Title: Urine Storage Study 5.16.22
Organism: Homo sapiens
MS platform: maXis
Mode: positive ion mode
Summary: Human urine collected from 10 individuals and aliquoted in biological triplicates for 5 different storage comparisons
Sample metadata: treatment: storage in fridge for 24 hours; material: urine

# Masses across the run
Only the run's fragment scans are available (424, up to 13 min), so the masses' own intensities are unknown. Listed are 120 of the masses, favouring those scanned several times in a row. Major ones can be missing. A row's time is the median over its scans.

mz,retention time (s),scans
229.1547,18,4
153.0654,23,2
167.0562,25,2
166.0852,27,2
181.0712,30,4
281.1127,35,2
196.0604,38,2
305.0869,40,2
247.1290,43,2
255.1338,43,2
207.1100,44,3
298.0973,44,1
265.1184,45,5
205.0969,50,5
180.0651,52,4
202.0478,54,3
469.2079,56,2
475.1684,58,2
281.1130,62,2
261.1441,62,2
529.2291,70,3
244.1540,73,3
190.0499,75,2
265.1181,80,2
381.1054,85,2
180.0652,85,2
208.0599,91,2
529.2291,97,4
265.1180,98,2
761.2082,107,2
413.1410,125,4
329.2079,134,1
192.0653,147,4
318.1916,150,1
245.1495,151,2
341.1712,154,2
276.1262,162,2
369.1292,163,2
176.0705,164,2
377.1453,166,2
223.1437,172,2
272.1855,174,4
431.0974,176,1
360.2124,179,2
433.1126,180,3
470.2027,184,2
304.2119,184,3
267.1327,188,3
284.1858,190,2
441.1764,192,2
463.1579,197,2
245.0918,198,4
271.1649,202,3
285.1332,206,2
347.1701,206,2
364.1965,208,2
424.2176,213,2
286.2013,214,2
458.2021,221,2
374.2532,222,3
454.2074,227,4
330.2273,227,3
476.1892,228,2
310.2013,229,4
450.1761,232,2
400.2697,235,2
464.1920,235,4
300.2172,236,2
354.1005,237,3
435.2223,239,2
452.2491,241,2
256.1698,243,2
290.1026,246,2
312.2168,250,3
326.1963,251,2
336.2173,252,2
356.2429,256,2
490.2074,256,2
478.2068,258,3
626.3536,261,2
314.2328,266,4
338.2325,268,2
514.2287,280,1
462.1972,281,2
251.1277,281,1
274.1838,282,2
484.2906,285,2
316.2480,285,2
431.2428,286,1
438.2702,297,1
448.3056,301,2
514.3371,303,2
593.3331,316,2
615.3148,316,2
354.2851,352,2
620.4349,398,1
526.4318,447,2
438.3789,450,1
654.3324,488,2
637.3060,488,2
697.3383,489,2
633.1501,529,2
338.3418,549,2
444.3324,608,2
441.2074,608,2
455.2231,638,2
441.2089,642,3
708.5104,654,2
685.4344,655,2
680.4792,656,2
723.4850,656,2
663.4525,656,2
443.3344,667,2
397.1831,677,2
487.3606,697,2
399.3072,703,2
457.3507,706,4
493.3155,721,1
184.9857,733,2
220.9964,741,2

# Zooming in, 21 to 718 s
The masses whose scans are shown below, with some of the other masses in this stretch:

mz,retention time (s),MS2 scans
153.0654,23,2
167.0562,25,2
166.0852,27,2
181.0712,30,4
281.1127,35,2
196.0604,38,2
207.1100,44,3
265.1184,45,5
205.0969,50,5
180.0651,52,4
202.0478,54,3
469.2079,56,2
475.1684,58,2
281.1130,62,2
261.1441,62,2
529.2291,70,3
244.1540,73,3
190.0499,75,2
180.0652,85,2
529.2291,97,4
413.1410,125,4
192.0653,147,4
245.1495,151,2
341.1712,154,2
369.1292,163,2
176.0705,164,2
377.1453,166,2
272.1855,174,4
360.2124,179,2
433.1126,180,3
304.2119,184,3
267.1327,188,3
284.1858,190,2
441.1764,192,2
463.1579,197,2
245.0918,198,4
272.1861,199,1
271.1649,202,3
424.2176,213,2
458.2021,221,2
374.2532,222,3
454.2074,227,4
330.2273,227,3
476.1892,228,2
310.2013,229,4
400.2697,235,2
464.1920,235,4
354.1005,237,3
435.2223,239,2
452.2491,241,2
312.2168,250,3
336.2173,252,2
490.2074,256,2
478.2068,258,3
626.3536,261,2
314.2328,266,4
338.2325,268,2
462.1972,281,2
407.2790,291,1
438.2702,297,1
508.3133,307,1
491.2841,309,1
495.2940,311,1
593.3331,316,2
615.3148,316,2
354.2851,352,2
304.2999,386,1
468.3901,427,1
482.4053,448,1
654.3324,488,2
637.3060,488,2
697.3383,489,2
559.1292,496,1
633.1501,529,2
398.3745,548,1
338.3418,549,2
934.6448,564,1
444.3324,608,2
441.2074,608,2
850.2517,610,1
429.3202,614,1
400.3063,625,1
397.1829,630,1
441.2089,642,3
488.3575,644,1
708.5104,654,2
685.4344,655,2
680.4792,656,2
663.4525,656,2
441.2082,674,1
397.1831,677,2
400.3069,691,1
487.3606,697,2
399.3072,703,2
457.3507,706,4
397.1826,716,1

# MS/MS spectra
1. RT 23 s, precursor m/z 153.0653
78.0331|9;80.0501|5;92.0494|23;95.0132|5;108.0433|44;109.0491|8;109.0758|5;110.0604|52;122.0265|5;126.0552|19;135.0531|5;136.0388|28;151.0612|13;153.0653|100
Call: [M+H]+ of C7H8N2O2: N1-Methyl-2-pyridone-5-carboxamide, Cn1cc(C(N)=O)ccc1=O. Likely class: Pyridines and derivatives.
Structure candidates for C7H8N2O2 [M+H]+, most likely first: N1-Methyl-2-pyridone-5-carboxamide, Cn1cc(C(N)=O)ccc1=O, p=95%; other, p=5%
Fragment ions: 78.0331 C5H4N+ (loss of C2H5NO2); 80.0501 C5H6N+ (loss of C2H3NO2); 92.0494 C6H6N+ (loss of CH3NO2); 95.0132 C5H3O2+ (loss of C2H6N2); 108.0433 C6H6NO+ (loss of CH3NO); 109.0758 C6H9N2+ (loss of CO2); 110.0604 C6H8NO+ (loss of HNCO); 126.0552 C6H8NO2+ (loss of HCN); 136.0388 C7H6NO2+ (loss of NH3)

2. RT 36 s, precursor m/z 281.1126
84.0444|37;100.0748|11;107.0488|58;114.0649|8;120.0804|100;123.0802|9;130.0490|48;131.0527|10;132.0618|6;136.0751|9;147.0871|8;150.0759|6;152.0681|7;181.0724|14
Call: Ion C13H17N2O5+, likely [M+H]+ of C13H16N2O5; structure open.
Structure candidates for C13H16N2O5 [M+H]+, most likely first: NC(=O)CCC(NC(=O)Cc1ccc(O)cc1)C(=O)O (in silico), p=5%; 3-hydroxyphenylacetoylglutamine, NC(=O)CCC(NC(=O)Cc1cccc(O)c1)C(=O)O, p=5%; other, p=90%
Fragment ions: 84.0444 C4H6NO+; 100.0748 C5H10NO+; 107.0488 C7H7O+; 120.0804 C8H10N+; 123.0802 C8H11O+; 130.0490 C5H8NO3+; 136.0751 C8H10NO+; 150.0759 C5H12NO4+; 181.0724 C9H11NO3+•

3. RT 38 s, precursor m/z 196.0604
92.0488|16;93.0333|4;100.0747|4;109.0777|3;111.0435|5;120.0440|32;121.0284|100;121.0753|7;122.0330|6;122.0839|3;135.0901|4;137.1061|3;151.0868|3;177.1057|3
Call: Ion C9H10NO4+, likely [M+H]+ of C9H9NO4; structure open.
Structure candidates for C9H9NO4 [M+H]+, most likely first: Salicyluric acid, O=C(O)CNC(=O)c1ccccc1O, p=9%; 4-Hydroxyhippuric acid, O=C(O)CNC(=O)c1ccc(O)cc1, p=5%; m-Hydroxyhippuric acid, O=C(O)CNC(=O)c1cccc(O)c1, p=4%; other, p=82%
Fragment ions: 92.0488 C6H6N+; 93.0333 C6H5O+; 111.0435 C6H7O2+ (loss of C3H3NO2); 120.0440 C7H6NO+ (loss of C2H4O3); 121.0284 C7H5O2+ (loss of C2H5NO2)

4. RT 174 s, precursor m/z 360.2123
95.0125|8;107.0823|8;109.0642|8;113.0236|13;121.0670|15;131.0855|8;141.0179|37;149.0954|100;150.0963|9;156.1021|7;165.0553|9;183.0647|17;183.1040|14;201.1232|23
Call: Ion C16H30N3O6+, likely [M+H]+ of C16H29N3O6; structure open. A better scan would help confirm this.
Structure candidates for C16H29N3O6 [M+H]+, most likely first: Asp-Ile-Leu, CCC(C)C(NC(=O)C(N)CC(=O)O)C(=O)NC(CC(C)C)C(=O)O, p=7%; Asp-Ile-Ile, CCC(C)C(NC(=O)C(NC(=O)C(N)CC(=O)O)C(C)CC)C(=O)O, p=6%; Ile-Asp-Ile, CCC(C)C(N)C(=O)NC(CC(=O)O)C(=O)NC(C(=O)O)C(C)CC, p=6%; Leu-Asp-Ile, CCC(C)C(NC(=O)C(CC(=O)O)NC(=O)C(N)CC(C)C)C(=O)O, p=6%; Leu-Asp-Leu, CC(C)CC(N)C(=O)NC(CC(=O)O)C(=O)NC(CC(C)C)C(=O)O, p=4%; other, p=71%
Fragment ions: 95.0125 C5H3O2+; 109.0642 C7H9O+; 113.0236 C5H5O3+; 131.0855 C10H11+; 141.0179 C6H5O4+; 149.0954 C10H13O+; 156.1021 C8H14NO2+; 183.0647 C9H11O4+; 183.1040 C13H13N+•; 201.1232 C9H17N2O3+

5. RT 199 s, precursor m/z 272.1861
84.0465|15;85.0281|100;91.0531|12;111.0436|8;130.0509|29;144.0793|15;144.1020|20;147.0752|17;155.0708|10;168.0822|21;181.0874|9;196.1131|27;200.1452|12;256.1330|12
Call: Ion C14H26NO4+, likely [M+H]+ of C14H25NO4; structure open.

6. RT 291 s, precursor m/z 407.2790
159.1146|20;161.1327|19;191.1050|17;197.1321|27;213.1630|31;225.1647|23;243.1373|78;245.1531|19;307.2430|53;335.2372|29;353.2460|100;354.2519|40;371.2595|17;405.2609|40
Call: The ion is C24H39O5+. A better scan would help confirm this.

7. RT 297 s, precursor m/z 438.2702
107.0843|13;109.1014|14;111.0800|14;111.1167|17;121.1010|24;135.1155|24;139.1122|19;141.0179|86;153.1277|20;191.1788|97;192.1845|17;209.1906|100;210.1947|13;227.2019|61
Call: Ion C20H40NO9+, likely [M+NH4]+ of C20H36O9; structure open.
Fragment ions: 107.0843 C8H11+; 109.1014 C8H13+; 111.0800 C7H11O+; 111.1167 C8H15+; 121.1010 C9H13+; 135.1155 C10H15+; 139.1122 C9H15O+; 141.0179 C6H5O4+; 153.1277 C10H17O+; 191.1788 C14H23+

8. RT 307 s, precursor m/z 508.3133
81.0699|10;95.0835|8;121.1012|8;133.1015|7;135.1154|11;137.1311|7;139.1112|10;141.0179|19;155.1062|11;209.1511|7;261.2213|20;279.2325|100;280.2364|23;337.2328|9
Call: Ion C24H46NO10+, likely [M+NH4]+ of C24H42O10; structure open.

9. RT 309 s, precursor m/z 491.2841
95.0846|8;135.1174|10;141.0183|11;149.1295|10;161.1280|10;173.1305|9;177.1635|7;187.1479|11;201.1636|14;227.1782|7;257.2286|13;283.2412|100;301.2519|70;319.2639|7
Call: Ion C24H43O10+, likely [M+H]+ of C24H42O10; structure open. A better scan would help confirm this.
Structure candidates for C24H42O10 [M+H]+, most likely first: 12-Hydroxy-13-O-glucuronoside-octadec-9Z-enoate, CCCCCC(O)C(CC=CCCCCCCCC(=O)O)OC1OC(C(=O)O)C(O)C(O)C1O, p=8%; 12-O-Glucuronoside-13-hydroxyoctadec-9Z-enoate, CCCCCC(OC1OC(C(=O)O)C(O)C(O)C1O)C(O)CC=CCCCCCCCC(=O)O, p=8%; 9-Hydroxy-10-O-glucuronoside-12Z-octadecenoate, CCCCCC=CCC(OC1OC(C(=O)O)C(O)C(O)C1O)C(O)CCCCCCCC(=O)O, p=7%; 10-Hydroxy-octadec-12Z-enoate-9-glucuronide, CCCCCC=CCC(O)C(CCCCCCCC(=O)O)OC1OC(C(=O)O)C(O)C(O)C1O, p=3%; other, p=74%
Fragment ions: 95.0846 C7H11+; 135.1174 C10H15+; 141.0183 C6H5O4+; 177.1635 C13H21+; 187.1479 C14H19+; 201.1636 C15H21+; 227.1782 C17H23+; 283.2412 C21H31+; 301.2519 C21H33O+

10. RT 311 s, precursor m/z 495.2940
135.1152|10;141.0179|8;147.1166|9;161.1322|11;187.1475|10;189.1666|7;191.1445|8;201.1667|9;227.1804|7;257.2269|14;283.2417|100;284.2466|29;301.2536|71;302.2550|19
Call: Ion formula probably C27H43O8+. This ion alone may not settle the call.

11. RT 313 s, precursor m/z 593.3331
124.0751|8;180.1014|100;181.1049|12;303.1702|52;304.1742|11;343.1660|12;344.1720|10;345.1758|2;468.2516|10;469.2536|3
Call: [M+H]+ of C33H44N4O6; best candidate, uncertain: Urobilinogen, CCC1=C(C)C(Cc2[nH]c(Cc3[nH]c(CC4NC(=O)C(C)=C4CC)c(C)c3CCC(=O)O)c(CCC(=O)O)c2C)NC1=O.
Structure candidates for C33H44N4O6 [M+H]+, most likely first: Urobilinogen, CCC1=C(C)C(Cc2[nH]c(Cc3[nH]c(CC4NC(=O)C(C)=C4CC)c(C)c3CCC(=O)O)c(CCC(=O)O)c2C)NC1=O, p=65%; CCC1=C(C)C(Cc2[nH]c(Cc3[nH]c(CC4NC(=O)C(CC)=C4C)c(C)c3CCC(=O)O)c(CCC(=O)O)c2C)NC1=O, p=6%; other, p=29%
Fragment ions: 124.0751 C7H10NO+; 180.1014 C10H14NO2+; 303.1702 C17H23N2O3+; 343.1660 C22H21N3O+•; 344.1720 C19H24N2O4+•; 468.2516 C31H34NO3+

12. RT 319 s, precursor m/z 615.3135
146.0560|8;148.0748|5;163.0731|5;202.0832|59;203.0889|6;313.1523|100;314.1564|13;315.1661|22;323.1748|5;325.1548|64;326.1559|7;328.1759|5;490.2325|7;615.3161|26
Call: Elutes with scan 11, and together they fit one molecule, C33H44N4O6, as [M+H]+ there and [M+Na]+ here. [M+Na]+ of C33H44N4O6, probably Urobilinogen, CCC1=C(C)C(Cc2[nH]c(Cc3[nH]c(CC4NC(=O)C(C)=C4CC)c(C)c3CCC(=O)O)c(CCC(=O)O)c2C)NC1=O. Likely class: Tetrapyrroles and derivatives.
Structure candidates for C33H44N4O6 [M+Na]+, most likely first: Urobilinogen, CCC1=C(C)C(Cc2[nH]c(Cc3[nH]c(CC4NC(=O)C(C)=C4CC)c(C)c3CCC(=O)O)c(CCC(=O)O)c2C)NC1=O, p=72%; CCC1=C(C)C(Cc2[nH]c(Cc3[nH]c(CC4NC(=O)C(CC)=C4C)c(C)c3CCC(=O)O)c(CCC(=O)O)c2C)NC1=O, p=8%; other, p=20%
Fragment ions: 146.0560 C4H8N3O3+; 148.0748 C9H10NO+; 163.0731 C8H12NaO2+; 202.0832 C10H13NNaO2+; 313.1523 C16H22N2NaO3+; 323.1748 C20H23N2O2+; 615.3161 precursor

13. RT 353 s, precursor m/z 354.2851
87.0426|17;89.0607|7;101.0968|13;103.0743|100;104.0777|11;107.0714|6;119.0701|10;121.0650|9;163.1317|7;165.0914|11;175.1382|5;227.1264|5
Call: Ion C17H40NO6+, likely [M+NH4]+ of C17H36O6; structure open. Likely class: Organooxygen compounds. A better scan would help confirm this.
Structure candidates for C17H36O6 [M+NH4]+, most likely first: CCCCOCCOCCOCOCCOCCOCCCC, p=38%; other, p=62%
Fragment ions: 103.0743 C5H11O2+; 119.0701 C5H11O3+; 121.0650 C8H9O+; 163.1317 C8H19O3+; 165.0914 C10H13O2+

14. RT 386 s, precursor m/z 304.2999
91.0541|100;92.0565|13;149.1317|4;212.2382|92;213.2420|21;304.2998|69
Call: The ion is C21H38N+. A better scan would help confirm this.

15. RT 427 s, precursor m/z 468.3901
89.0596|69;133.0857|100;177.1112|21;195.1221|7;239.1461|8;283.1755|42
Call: Ion C24H54NO7+, likely [M+NH4]+ of C24H50O7; structure open.
Structure candidates for C24H50O7 [M+NH4]+, most likely first: Hexaethylene glycol monododecyl ether, CCCCCCCCCCCCOCCOCCOCCOCCOCCOCCO, p=38%; CCCCCCCCCCC(C)OCCOCCOCCOCCOCCOCCO (in silico), p=5%; other, p=57%
Fragment ions: 195.1221 C8H19O5+

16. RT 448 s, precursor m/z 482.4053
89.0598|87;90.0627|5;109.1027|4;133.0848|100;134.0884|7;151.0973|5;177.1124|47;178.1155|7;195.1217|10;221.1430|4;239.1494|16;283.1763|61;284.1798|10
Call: Ion C25H56NO7+, likely [M+NH4]+ of C25H52O7; structure open.
Structure candidates for C25H52O7 [M+NH4]+, most likely first: CCCCCCCCCCCCCOCCOCCOCCOCCOCCOCCO, p=27%; CCCCCCCCCCCC(C)OCCOCCOCCOCCOCCOCCO (in silico), p=8%; other, p=65%
Fragment ions: 195.1217 C8H19O5+

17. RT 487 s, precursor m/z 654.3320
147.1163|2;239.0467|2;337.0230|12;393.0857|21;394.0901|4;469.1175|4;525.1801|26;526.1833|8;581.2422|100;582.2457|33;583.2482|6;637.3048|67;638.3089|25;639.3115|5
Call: Ion formula probably C33H54NO8P2+. This spectrum alone may not be enough to confirm it.
Structure candidates for C33H50O8P2 [M+NH4]+, most likely first: CC(C)(C)c1ccc(OP2(=O)OCC3(CO2)COP(=O)(Oc2ccc(C(C)(C)C)cc2C(C)(C)C)OC3)c(C(C)(C)C)c1, p=34%; other, p=66%
Fragment ions: 337.0230 C11H15O8P2+; 393.0857 C15H23O8P2+; 469.1175 C21H27O8P2+; 525.1801 C25H35O8P2+; 581.2422 C29H43O8P2+ (loss of C4H11N); 637.3048 C33H51O8P2+ (loss of NH3)

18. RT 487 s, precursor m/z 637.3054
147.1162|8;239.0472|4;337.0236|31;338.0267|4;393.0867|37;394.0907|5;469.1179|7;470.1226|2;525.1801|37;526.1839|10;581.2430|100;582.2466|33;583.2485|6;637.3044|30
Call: Ion formula probably C33H51O8P2+.
Structure candidates for C33H50O8P2 [M+H]+, most likely first: CC(C)(C)c1ccc(OP2(=O)OCC3(CO2)COP(=O)(Oc2ccc(C(C)(C)C)cc2C(C)(C)C)OC3)c(C(C)(C)C)c1, p=47%; other, p=53%
Fragment ions: 147.1162 C11H15+; 337.0236 C11H15O8P2+; 393.0867 C15H23O8P2+; 469.1179 C21H27O8P2+; 525.1801 C25H35O8P2+; 581.2430 C29H43O8P2+ (loss of C4H8); 637.3044 precursor

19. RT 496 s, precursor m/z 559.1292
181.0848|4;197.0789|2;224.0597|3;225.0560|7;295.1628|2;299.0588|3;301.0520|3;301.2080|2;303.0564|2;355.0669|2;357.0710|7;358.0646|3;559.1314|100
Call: Reads as siloxane background ion. A better scan would help confirm this.

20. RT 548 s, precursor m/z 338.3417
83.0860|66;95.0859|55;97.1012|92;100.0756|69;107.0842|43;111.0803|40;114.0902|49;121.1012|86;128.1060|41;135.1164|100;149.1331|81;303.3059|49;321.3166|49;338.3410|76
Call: A weak lead: FA 22:1 amide, C22H43NO, [M+H]+.
Fragment ions: 83.0860 C6H11+; 95.0859 C7H11+; 97.1012 C7H13+; 100.0756 C5H10NO+; 111.0803 C7H11O+; 114.0902 C6H12NO+; 121.1012 C9H13+; 128.1060 C7H14NO+; 135.1164 C10H15+; 338.3410 precursor

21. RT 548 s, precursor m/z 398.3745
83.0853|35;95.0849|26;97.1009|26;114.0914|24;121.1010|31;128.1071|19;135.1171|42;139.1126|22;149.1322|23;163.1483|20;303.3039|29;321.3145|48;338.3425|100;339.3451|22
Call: Small ions: 163.1483 C12H19+, 149.1322 C11H17+, 135.1171 C10H15+, 128.1071 C7H14NO+, 121.1010 C9H13+, 114.0914 C6H12NO+, 97.1009 C7H13+, 95.0849 C7H11+, 83.0853 C6H11+. Formula: undetermined. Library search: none.

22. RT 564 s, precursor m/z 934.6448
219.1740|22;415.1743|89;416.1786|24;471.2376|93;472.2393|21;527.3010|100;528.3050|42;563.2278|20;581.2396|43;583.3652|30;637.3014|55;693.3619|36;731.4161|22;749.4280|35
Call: Ion formula probably C56H88NO10+.
Fragment ions: 219.1740 C15H23O+; 415.1743 C23H27O7+; 471.2376 C27H35O7+; 583.3652 C38H49NO4+•; 637.3014 C36H45O10+; 693.3619 C40H53O10+

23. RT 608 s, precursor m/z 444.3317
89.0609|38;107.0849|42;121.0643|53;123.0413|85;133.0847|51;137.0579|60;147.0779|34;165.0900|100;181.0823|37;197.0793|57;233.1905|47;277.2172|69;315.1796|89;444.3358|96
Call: Ion C24H46NO6+, likely [M+NH4]+ of C24H42O6; structure open.
Structure candidates for C24H42O6 [M+NH4]+, most likely first: CC(C)(C)CC(C)(C)c1ccc(OCCOCCOCCOCCOCCO)cc1, p=27%; CCCCCCCCc1ccc(OCCOCCOCCOCCOCCO)cc1, p=4%; other, p=69%
Fragment ions: 107.0849 C8H11+; 121.0643 C8H9O+; 165.0900 C10H13O2+; 197.0793 C10H13O4+; 315.1796 C16H27O6+; 444.3358 precursor

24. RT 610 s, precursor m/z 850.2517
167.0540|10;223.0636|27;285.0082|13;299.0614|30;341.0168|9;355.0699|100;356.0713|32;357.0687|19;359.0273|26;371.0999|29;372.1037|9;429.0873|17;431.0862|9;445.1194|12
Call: Reads as siloxane background ion.

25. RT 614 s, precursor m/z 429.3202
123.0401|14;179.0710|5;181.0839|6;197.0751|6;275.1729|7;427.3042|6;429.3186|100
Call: Ion formula probably C24H45O6+. A better scan would help confirm this.

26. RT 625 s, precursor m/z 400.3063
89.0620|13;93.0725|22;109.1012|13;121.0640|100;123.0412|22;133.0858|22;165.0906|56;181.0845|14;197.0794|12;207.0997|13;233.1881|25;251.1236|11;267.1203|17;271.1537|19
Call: [M+NH4]+ of C22H38O5; best candidate, uncertain: Triton X-45(n=4), CC(C)(C)CC(C)(C)c1ccc(OCCOCCOCCOCCO)cc1.
Structure candidates for C22H38O5 [M+NH4]+, most likely first: Triton X-45(n=4), CC(C)(C)CC(C)(C)c1ccc(OCCOCCOCCOCCO)cc1, p=64%; other, p=36%
Fragment ions: 109.1012 C8H13+; 121.0640 C8H9O+; 165.0906 C10H13O2+; 181.0845 C10H13O3+; 197.0794 C10H13O4+; 271.1537 C14H23O5+

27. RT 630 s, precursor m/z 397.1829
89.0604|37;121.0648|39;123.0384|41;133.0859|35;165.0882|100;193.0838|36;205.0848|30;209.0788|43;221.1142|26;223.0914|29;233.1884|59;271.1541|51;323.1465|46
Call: Ion formula probably C18H30NaO8+.
Fragment ions: 89.0604 C4H9O2+; 121.0648 C8H9O+; 133.0859 C6H13O3+; 165.0882 C8H14NaO2+; 193.0838 C9H14NaO3+; 205.0848 C12H13O3+; 209.0788 C9H14NaO4+; 221.1142 C11H18NaO3+; 233.1884 C16H25O+; 271.1541 C14H23O5+; 323.1465 C15H24NaO6+ (loss of C3H6O2)

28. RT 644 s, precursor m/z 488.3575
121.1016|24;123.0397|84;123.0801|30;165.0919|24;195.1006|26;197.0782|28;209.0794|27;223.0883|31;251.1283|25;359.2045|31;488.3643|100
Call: The ion is C26H50NO7+. A better scan would help confirm this.

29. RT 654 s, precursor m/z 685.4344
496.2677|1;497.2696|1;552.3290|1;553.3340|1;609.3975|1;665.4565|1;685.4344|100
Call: Ion formula probably C42H63NaO4P+. This ion alone may not settle the call.

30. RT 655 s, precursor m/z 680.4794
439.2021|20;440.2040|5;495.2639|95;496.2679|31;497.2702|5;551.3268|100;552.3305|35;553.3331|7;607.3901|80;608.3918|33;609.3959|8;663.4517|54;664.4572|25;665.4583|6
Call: [M+NH4]+ of C42H63O4P, probably Tris(2,4-di-tert-butylphenyl)phosphate, CC(C)(C)c1ccc(OP(=O)(Oc2ccc(C(C)(C)C)cc2C(C)(C)C)Oc2ccc(C(C)(C)C)cc2C(C)(C)C)c(C(C)(C)C)c1.
Structure candidates for C42H63O4P [M+NH4]+, most likely first: Tris(2,4-di-tert-butylphenyl)phosphate, CC(C)(C)c1ccc(OP(=O)(Oc2ccc(C(C)(C)C)cc2C(C)(C)C)Oc2ccc(C(C)(C)C)cc2C(C)(C)C)c(C(C)(C)C)c1, p=80%; other, p=20%
Fragment ions: 439.2021 C26H32O4P+; 495.2639 C30H40O4P+; 551.3268 C34H48O4P+; 607.3901 C38H56O4P+ (loss of C4H11N); 663.4517 C42H64O4P+ (loss of NH3)

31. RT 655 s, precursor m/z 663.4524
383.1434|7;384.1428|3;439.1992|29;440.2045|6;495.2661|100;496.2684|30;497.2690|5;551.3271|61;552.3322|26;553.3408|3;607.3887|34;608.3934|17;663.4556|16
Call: Elutes with scan 30, and the two masses fit one molecule, C42H63O4P, as [M+NH4]+ there and [M+H]+ here. Level 2: Tris(2,4-di-tert-butylphenyl)phosphate | C42H63O4P | [M+H]+ | CC(C)(C)c1ccc(OP(=O)(Oc2ccc(C(C)(C)C)cc2C(C)(C)C)Oc2ccc(C(C)(C)C)cc2C(C)(C)C)c(C(C)(C)C)c1.
Fragment ions: 495.2661 C30H40O4P+; 551.3271 C34H48O4P+; 553.3408 C34H50O4P+; 607.3887 C38H56O4P+ (loss of C4H8); 663.4556 precursor

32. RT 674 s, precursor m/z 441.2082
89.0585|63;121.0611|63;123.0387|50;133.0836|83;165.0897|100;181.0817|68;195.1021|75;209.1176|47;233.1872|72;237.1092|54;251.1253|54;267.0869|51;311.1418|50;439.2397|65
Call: Ion formula probably C20H34NaO9+. A better scan would help confirm this.

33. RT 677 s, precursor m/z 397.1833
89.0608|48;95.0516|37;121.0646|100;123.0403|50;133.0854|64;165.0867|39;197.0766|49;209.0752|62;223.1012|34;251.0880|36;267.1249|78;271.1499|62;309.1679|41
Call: Ion formula probably C18H30NaO8+. A better scan would help confirm this.

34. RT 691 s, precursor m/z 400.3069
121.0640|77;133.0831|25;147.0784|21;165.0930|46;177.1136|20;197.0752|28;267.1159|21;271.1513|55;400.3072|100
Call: The ion is C22H42NO5+. A better scan would help confirm this.

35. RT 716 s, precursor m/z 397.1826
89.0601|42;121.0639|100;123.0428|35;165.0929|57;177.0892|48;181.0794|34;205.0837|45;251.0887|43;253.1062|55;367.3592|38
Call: Ion C18H30NaO8+, likely [M+Na]+ of C18H30O8; structure open. A better scan would help confirm this.
Fragment ions: 89.0601 C4H9O2+; 121.0639 C8H9O+; 123.0428 C7H7O2+; 205.0837 C10H14NaO3+; 251.0887 C11H16NaO5+; 253.1062 C13H17O5+

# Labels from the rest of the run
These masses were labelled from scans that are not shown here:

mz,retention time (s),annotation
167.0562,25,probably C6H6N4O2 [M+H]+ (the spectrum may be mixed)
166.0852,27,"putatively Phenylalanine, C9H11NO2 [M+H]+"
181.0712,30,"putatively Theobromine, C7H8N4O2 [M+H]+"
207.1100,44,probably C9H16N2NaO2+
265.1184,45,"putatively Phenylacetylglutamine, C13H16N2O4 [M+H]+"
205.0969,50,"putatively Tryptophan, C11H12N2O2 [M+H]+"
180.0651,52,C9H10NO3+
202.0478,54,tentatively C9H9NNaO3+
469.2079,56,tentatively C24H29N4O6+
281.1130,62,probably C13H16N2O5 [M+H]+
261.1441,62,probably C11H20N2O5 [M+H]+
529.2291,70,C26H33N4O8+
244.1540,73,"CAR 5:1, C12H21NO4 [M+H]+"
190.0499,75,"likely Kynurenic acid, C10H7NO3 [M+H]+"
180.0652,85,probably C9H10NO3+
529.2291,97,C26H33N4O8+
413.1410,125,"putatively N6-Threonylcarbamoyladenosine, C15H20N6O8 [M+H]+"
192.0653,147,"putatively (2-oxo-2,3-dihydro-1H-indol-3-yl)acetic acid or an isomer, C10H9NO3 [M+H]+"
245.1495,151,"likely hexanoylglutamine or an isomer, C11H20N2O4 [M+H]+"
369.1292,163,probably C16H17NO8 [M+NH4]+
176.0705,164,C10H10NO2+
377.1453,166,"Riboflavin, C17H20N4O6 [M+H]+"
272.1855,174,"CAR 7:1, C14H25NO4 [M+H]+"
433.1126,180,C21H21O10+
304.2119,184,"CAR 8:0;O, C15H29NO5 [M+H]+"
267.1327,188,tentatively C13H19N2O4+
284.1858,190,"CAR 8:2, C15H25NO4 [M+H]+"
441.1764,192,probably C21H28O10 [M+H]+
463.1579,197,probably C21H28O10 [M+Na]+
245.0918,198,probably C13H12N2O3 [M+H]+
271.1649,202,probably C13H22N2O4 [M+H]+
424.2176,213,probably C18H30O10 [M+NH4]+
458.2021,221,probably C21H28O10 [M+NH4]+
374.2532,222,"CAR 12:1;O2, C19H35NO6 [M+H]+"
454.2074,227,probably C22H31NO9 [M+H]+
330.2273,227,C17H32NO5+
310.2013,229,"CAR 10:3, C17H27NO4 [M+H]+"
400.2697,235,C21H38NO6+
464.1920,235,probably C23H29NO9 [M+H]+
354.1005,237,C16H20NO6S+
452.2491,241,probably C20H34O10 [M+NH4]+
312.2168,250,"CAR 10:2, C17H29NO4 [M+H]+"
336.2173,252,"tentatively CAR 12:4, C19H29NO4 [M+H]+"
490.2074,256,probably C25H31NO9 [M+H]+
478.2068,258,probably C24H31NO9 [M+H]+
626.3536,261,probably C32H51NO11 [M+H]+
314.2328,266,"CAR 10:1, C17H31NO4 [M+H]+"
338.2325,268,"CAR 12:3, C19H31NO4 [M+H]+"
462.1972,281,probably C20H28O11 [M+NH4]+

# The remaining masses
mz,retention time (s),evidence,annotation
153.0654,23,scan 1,"N1-Methyl-2-pyridone-5-carboxamide, C7H8N2O2 [M+H]+"
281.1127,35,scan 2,probably C13H16N2O5 [M+H]+
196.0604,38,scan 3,probably C9H9NO4 [M+H]+
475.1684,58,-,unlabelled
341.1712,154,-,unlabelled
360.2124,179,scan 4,probably C16H29N3O6 [M+H]+
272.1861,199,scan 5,probably C14H25NO4 [M+H]+
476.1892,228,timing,probably [M+Na]+ of the molecule that gives 454.2074 (C22H31NO9)
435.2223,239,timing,probably [M+H]+ of the molecule that gives 452.2491 (C20H34O10)
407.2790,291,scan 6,probably C24H39O5+
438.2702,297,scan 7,probably C20H36O9 [M+NH4]+
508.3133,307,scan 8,probably C24H42O10 [M+NH4]+
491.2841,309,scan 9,probably C24H42O10 [M+H]+
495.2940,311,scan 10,tentatively C27H43O8+
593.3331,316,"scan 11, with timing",probably [M+H]+ of the molecule that gives 615.3148 (likely Urobilinogen)
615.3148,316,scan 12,"likely Urobilinogen, C33H44N4O6 [M+Na]+"
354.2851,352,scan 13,probably C17H36O6 [M+NH4]+
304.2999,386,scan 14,probably C21H38N+
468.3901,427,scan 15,probably C24H50O7 [M+NH4]+
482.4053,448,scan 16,probably C25H52O7 [M+NH4]+
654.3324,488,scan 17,tentatively C33H54NO8P2+
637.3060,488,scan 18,tentatively C33H51O8P2+
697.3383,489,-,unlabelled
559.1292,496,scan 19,probably a siloxane background ion
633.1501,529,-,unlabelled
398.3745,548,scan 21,unlabelled
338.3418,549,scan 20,"tentatively FA 22:1 amide, C22H43NO [M+H]+, usually a lab contaminant"
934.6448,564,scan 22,tentatively C56H88NO10+
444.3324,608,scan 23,probably C24H42O6 [M+NH4]+
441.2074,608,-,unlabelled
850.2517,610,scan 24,probably a siloxane background ion
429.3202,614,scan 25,tentatively C24H45O6+
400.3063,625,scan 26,"tentatively Triton X-45(n=4), C22H38O5 [M+NH4]+, usually a lab contaminant"
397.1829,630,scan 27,tentatively C18H30NaO8+
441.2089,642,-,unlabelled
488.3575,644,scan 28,probably C26H50NO7+
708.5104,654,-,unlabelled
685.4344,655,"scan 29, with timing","probably [M+Na]+ of the molecule that gives 663.4525 (putatively Tris(2,4-di-tert-butylphenyl)phosphate), usually a lab contaminant"
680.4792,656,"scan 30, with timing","probably [M+NH4]+ of the molecule that gives 663.4525 (putatively Tris(2,4-di-tert-butylphenyl)phosphate), usually a lab contaminant"
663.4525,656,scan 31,"putatively Tris(2,4-di-tert-butylphenyl)phosphate, C42H63O4P [M+H]+, usually a lab contaminant"
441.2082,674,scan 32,tentatively C20H34NaO9+
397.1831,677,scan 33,tentatively C18H30NaO8+
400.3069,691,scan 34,probably C22H42NO5+
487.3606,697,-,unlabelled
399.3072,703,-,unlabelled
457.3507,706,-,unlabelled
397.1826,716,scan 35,probably C18H30O8 [M+Na]+

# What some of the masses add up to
- At 227 s, 2 masses probably come from one molecule, C22H31NO9: 454.2074 [M+H]+ and 476.1892 [M+Na]+.
- At 241 s, 2 masses probably come from one molecule, C20H34O10: 452.2491 [M+NH4]+ and 435.2223 [M+H]+.
- At 316 s, 2 masses probably come from one molecule, likely Urobilinogen (C33H44N4O6): 615.3148 [M+Na]+ and 593.3331 [M+H]+.
- At 656 s, 3 masses probably come from one molecule, putatively Tris(2,4-di-tert-butylphenyl)phosphate (C42H63O4P), usually a lab contaminant: 663.4525 [M+H]+, 685.4344 [M+Na]+ and 680.4792 [M+NH4]+.